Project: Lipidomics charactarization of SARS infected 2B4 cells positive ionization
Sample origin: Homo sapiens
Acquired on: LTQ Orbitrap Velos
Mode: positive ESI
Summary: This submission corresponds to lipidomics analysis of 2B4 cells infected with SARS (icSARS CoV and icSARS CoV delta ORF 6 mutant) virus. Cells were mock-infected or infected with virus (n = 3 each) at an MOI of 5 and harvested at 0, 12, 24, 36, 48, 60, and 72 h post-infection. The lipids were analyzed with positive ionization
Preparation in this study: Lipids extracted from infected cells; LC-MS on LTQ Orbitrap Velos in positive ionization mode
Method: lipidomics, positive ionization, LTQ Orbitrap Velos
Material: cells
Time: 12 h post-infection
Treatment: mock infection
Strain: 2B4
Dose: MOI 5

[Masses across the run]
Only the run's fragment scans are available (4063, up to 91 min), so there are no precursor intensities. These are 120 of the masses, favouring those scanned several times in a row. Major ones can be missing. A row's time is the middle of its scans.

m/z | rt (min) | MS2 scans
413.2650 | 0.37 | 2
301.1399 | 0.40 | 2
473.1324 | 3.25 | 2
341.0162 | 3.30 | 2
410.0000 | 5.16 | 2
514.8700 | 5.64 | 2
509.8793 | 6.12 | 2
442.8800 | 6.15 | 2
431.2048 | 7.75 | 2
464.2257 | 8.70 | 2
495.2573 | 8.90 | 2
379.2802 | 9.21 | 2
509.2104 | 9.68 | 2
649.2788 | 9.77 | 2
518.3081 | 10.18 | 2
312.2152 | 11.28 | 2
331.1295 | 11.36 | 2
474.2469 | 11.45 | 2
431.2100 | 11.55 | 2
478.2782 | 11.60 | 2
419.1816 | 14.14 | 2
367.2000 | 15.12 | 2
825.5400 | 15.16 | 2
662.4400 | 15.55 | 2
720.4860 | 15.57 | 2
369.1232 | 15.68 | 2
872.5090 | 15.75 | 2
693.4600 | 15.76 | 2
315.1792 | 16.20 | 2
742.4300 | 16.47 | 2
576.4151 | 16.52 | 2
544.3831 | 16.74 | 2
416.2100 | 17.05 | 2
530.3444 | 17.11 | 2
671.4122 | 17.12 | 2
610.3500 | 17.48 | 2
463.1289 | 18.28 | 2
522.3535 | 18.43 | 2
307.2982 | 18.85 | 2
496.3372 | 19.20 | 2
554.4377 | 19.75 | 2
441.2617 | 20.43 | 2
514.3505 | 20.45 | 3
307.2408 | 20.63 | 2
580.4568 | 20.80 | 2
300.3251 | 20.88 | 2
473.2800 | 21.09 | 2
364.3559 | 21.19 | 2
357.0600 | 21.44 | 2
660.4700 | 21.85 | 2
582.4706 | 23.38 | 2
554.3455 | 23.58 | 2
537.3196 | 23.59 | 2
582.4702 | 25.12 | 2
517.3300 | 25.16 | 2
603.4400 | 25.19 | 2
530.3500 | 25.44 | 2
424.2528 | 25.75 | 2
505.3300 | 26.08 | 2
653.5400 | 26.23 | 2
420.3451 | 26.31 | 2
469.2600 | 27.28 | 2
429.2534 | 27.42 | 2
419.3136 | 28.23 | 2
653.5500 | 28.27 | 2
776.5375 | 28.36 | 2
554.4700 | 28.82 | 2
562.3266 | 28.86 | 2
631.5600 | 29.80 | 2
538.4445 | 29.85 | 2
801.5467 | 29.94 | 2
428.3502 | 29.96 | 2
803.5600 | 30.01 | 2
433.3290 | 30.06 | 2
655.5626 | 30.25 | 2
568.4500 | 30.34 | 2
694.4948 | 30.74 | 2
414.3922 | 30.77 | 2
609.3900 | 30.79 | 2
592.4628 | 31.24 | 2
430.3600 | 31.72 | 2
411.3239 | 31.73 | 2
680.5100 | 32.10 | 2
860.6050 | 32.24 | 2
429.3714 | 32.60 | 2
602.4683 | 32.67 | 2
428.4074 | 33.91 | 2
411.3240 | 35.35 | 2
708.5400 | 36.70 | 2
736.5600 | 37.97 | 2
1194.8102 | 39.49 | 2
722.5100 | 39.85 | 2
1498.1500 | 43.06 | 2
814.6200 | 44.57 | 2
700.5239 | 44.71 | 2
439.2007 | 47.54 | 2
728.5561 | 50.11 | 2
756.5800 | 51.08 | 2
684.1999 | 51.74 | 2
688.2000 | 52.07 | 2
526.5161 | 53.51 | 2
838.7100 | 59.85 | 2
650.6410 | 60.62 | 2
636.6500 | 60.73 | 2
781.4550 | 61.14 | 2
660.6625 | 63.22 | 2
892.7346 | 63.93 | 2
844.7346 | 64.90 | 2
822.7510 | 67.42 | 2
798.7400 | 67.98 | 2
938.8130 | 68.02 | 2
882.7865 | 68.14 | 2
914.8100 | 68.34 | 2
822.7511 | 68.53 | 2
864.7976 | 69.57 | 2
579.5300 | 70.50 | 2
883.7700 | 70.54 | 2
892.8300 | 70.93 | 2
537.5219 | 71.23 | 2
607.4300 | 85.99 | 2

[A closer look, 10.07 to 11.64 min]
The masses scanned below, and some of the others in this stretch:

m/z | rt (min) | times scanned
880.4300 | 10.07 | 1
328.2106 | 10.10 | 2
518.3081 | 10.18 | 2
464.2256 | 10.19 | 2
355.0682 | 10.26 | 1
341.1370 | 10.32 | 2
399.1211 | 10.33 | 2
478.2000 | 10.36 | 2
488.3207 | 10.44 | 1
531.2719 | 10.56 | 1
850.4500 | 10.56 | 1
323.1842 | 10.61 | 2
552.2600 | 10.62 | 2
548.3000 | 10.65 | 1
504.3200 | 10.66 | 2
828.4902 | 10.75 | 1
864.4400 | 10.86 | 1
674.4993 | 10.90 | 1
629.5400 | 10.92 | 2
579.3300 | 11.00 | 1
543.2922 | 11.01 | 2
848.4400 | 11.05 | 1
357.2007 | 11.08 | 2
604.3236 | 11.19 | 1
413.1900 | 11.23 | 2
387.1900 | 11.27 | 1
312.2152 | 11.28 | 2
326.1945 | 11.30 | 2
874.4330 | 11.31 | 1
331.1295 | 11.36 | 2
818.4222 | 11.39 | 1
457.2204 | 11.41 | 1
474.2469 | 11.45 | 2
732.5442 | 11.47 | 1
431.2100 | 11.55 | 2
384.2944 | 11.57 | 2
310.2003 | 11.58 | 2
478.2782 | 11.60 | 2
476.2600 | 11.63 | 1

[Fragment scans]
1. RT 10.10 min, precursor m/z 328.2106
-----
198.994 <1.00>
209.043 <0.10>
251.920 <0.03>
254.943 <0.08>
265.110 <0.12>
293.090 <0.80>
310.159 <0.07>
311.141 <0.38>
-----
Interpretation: Composition C17H30NO5+; not identified further. This scan alone may not settle the call. Much of the strong signal is not assigned to this ion.

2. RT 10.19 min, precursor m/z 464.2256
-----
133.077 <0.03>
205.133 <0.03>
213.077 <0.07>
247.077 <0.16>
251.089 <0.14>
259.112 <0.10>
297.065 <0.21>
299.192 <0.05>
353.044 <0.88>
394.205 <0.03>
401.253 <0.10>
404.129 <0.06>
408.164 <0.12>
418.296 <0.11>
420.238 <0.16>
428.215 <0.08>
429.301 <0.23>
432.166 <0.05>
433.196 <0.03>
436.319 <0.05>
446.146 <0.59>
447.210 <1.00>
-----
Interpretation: Best ion formula, uncertain: C24H34NO8+. Another ion of the same compound would help confirm this. Much of the strong signal is not assigned to this ion.

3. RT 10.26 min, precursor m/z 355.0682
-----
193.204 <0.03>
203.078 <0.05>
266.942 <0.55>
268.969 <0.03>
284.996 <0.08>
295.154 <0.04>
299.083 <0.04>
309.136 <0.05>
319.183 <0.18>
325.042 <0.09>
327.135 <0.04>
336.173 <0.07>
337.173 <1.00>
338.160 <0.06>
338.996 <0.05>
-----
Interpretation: Likely siloxane background ion. This scan alone may not settle the call. Estimated probability 0.93.

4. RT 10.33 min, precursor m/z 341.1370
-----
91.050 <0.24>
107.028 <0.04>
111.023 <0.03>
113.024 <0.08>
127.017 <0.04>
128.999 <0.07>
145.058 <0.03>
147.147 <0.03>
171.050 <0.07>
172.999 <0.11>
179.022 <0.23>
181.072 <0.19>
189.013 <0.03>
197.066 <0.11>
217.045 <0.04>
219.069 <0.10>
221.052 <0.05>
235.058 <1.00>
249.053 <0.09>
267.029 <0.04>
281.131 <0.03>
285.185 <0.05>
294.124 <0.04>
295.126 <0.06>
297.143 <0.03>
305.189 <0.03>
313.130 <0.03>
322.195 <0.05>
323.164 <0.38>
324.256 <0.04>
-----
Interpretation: Best ion formula, uncertain: C20H21O5+. Much of the strong signal is not assigned to this ion.

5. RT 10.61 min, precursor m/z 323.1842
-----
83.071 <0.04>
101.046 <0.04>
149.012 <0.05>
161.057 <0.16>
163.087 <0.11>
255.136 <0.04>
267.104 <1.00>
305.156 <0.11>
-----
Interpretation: Best ion formula, uncertain: C18H27O5+. This scan alone may not settle the call. Much of the strong signal is not assigned to this ion.

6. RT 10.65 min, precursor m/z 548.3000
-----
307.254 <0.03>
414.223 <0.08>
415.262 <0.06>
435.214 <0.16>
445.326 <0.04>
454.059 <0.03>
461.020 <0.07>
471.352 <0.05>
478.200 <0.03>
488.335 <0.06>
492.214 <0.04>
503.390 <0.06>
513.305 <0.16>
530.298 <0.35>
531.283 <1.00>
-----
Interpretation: Best ion formula, uncertain: C33H42NO6+. This scan alone may not settle the call. Much of the strong signal is not assigned to this ion.

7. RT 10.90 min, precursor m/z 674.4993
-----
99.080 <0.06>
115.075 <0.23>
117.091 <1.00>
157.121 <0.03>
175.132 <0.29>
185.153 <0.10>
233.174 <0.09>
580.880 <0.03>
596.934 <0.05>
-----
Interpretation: Tentatively PPG (11), CC(O)COC(C)COC(C)COC(C)COC(C)COC(C)COC(C)COC(C)COC(C)COC(C)COC(C)CO (C33H68O12, [M+NH4]+). Estimated probability 0.69.
Peak assignments: m/z 99.080 C6H11O+; m/z 115.075 C6H11O2+; m/z 117.091 C6H13O2+; m/z 175.132 C9H19O3+; m/z 185.153 C11H21O2+; m/z 233.174 C12H25O4+
Possible structures for C33H68O12 [M+NH4]+ (probability): PPG (11), CC(O)COC(C)COC(C)COC(C)COC(C)COC(C)COC(C)COC(C)COC(C)COC(C)COC(C)CO: 0.69; none of these: 0.31

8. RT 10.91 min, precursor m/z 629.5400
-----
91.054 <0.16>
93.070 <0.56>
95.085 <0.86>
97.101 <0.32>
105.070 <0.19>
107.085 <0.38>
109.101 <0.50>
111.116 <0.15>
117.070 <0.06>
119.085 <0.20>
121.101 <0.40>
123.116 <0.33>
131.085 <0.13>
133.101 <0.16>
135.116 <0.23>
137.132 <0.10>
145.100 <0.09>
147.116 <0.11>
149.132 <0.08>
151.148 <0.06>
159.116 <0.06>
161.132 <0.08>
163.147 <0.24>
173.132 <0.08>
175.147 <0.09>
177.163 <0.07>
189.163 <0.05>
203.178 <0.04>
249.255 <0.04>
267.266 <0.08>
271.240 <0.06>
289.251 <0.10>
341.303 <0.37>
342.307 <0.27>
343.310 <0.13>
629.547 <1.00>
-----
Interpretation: By mass alone: 173.132 C13H17+, 163.147 C12H19+, 161.132 C12H17+, 159.116 C12H15+, 151.148 C11H19+, 149.132 C11H17+, 147.116 C11H15+, 145.100 C11H13+, 137.132 C10H17+, 135.116 C10H15+, 133.101 C10H13+, 131.085 C10H11+, 123.116 C9H15+, 121.101 C9H13+, 119.085 C9H11+, 117.070 C9H9+, 111.116 C8H15+, 109.101 C8H13+, 107.085 C8H11+, 105.070 C8H9+, 97.101 C7H13+, 95.085 C7H11+, 93.070 C7H9+, 91.054 C7H7+. Possible markers: 91.054 (benzyl or tropylium). Formula: undetermined. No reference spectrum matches.

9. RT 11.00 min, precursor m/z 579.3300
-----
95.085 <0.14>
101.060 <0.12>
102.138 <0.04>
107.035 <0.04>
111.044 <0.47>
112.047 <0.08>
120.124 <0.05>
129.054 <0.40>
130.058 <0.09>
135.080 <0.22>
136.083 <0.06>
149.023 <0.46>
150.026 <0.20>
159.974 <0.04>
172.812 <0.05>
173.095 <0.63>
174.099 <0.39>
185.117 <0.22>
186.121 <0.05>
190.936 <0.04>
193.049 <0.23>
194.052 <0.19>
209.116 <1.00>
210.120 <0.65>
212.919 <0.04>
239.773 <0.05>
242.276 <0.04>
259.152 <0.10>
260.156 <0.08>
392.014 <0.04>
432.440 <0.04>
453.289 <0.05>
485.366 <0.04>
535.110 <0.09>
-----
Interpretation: By mass alone: 135.080 C9H11O+, 129.054 C6H9O3+, 111.044 C6H7O2+, 101.060 C5H9O2+, 95.085 C7H11+. Formula: undetermined. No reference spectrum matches.

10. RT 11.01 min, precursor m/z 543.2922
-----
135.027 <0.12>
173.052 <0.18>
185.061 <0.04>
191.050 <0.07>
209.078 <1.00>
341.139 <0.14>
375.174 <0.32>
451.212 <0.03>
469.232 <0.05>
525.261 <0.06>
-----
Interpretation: Best ion formula, uncertain: C31H43O8+. This scan alone may not settle the call. Much of the strong signal is not assigned to this ion.

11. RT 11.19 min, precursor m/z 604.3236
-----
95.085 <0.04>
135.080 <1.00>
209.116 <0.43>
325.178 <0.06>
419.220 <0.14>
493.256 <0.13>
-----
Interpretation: Likely CC(C)(c1ccc(O)cc1)c1ccc(OCC(O)COc2ccc(C(C)(C)c3ccc(OCC(O)CO)cc3)cc2)cc1 (C36H42O7, [M+NH4]+). Estimated probability 0.75.
Peak assignments: m/z 135.080 C9H11O+; m/z 209.116 C12H17O3+; m/z 325.178 C21H25O3+; m/z 419.220 C27H31O4+; m/z 493.256 C30H37O6+
Possible structures for C36H42O7 [M+NH4]+ (probability): CC(C)(c1ccc(O)cc1)c1ccc(OCC(O)COc2ccc(C(C)(C)c3ccc(OCC(O)CO)cc3)cc2)cc1: 0.75; CC(C)(c1ccc(OCC(O)CO)cc1)c1ccc(Oc2ccc(C(C)(C)c3ccc(OCC(O)CO)cc3)cc2)cc1: 0.04; none of these: 0.21

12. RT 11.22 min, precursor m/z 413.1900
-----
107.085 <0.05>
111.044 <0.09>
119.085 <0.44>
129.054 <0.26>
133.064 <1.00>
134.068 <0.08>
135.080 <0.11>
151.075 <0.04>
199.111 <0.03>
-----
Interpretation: Ranked ion formulas (unconfirmed): C19H29N2O8+ 0.75. Under C19H29N2O8+: fragment formulas: 151.075 C9H11O2+, 135.080 C9H11O+, 133.064 C9H9O+, 129.054 C6H9O3+, 119.085 C9H11+, 111.044 C6H7O2+, 107.085 C8H11+. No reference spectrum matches. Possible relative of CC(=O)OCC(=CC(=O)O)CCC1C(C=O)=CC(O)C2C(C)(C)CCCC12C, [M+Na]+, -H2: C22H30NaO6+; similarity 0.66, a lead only.

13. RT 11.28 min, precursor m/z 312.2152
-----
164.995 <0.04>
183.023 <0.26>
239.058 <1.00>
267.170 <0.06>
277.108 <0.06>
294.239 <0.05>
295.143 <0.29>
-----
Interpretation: Composition C17H30NO4+; not identified further. This scan alone may not settle the call. Much of the strong signal is not assigned to this ion.

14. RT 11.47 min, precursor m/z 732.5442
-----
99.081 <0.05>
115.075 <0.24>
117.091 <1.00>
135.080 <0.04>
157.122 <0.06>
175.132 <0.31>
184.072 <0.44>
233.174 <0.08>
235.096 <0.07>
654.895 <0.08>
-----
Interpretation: By mass alone: 157.122 C9H17O2+, 117.091 C6H13O2+, 115.075 C6H11O2+, 99.081 C6H11O+. Formula: undetermined. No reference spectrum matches.

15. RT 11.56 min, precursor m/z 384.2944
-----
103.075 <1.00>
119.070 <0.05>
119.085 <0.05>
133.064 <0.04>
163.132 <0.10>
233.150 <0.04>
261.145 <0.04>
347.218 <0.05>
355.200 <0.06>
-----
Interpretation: C18H42NO7+; most likely C18H38O7 as [M+NH4]+. No structure assigned. Estimated probability 0.98.
Peak assignments: m/z 103.075 C5H11O2+; m/z 119.070 C5H11O3+; m/z 119.085 C9H11+; m/z 163.132 C8H19O3+
Possible structures for C18H38O7 [M+NH4]+ (probability): CCCCOCCOCCOCOCOCCOCCOCCCC (in silico): 0.19; none of these: 0.81

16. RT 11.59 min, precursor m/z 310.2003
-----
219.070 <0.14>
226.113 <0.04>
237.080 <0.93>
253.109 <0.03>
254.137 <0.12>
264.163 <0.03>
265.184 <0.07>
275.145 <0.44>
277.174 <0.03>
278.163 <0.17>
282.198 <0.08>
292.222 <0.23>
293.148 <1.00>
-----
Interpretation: Composition C17H28NO4+; not identified further. This scan alone may not settle the call. Much of the strong signal is not assigned to this ion.

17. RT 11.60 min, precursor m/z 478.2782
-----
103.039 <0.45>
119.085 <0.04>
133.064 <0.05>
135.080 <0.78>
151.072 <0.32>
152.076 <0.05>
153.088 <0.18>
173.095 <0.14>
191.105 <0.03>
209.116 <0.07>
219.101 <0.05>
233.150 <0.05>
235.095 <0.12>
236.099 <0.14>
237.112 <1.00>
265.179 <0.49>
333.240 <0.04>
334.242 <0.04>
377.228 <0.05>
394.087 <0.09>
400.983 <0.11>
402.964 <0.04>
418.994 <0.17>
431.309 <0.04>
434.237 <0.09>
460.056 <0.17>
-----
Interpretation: C26H40NO7+; most likely C26H36O7 as [M+NH4]+. No structure assigned. Estimated probability 0.99. Likely class: Benzene and substituted derivatives.
Peak assignments: m/z 103.039 C4H7O3+; m/z 119.085 C9H11+; m/z 133.064 C9H9O+; m/z 135.080 C9H11O+; m/z 173.095 C12H13O+; m/z 209.116 C12H17O3+; m/z 219.101 C13H15O3+; m/z 235.095 C13H15O4+; m/z 237.112 C13H17O4+; m/z 265.179 C16H25O3+; m/z 333.240 C21H33O3+
Possible structures for C26H36O7 [M+NH4]+ (probability): CCCCOCC(O)COc1ccc(C(C)(C)c2ccc(OCC(O)COC=O)cc2)cc1 (in silico): 0.16; CC(C)COCC(O)COc1ccc(C(C)(C)c2ccc(OCC(O)COC=O)cc2)cc1 (in silico): 0.05; none of these: 0.79

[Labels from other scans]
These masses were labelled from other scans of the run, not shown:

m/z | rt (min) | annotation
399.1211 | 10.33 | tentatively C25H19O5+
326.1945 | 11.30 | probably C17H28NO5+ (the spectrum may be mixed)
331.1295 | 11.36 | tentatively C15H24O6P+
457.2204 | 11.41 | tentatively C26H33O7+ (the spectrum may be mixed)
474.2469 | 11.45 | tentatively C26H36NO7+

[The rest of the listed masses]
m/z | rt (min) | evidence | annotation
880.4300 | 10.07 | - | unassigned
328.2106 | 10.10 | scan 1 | probably C17H30NO5+ (the spectrum may be mixed)
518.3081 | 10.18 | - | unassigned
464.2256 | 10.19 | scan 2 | tentatively C24H34NO8+ (the spectrum may be mixed)
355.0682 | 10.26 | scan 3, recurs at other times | probably a siloxane background ion (perhaps background, or a peak's tail)
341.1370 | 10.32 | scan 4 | tentatively C20H21O5+ (the spectrum may be mixed)
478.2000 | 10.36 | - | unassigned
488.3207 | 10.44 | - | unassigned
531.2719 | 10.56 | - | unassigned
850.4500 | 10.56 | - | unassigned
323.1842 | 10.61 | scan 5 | tentatively C18H27O5+ (the spectrum may be mixed)
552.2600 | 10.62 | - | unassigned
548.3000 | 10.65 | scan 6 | tentatively C33H42NO6+ (the spectrum may be mixed)
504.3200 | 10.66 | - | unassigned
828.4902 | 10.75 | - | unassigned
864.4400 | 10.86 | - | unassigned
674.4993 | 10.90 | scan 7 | tentatively PPG (11), C33H68O12 [M+NH4]+, usually a lab contaminant
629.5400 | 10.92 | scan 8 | unassigned
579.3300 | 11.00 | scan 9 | unassigned
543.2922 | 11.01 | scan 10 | tentatively C31H43O8+ (the spectrum may be mixed)
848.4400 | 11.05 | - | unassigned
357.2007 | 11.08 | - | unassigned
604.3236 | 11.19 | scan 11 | likely CC(C)(c1ccc(O)cc1)c1ccc(OCC(O)COc2ccc(C(C)(C)c3ccc(OCC(O)CO)cc3)cc2)cc1, C36H42O7 [M+NH4]+, usually a lab contaminant
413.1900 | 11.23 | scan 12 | unassigned
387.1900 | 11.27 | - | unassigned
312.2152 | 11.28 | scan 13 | probably C17H30NO4+ (the spectrum may be mixed)
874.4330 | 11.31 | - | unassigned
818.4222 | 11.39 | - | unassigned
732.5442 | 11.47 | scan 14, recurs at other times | unassigned (perhaps background, or a peak's tail)
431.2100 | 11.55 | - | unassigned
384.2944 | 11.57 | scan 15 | probably C18H38O7 [M+NH4]+
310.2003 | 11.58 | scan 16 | probably C17H28NO4+ (the spectrum may be mixed)
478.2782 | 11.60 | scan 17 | probably C26H36O7 [M+NH4]+
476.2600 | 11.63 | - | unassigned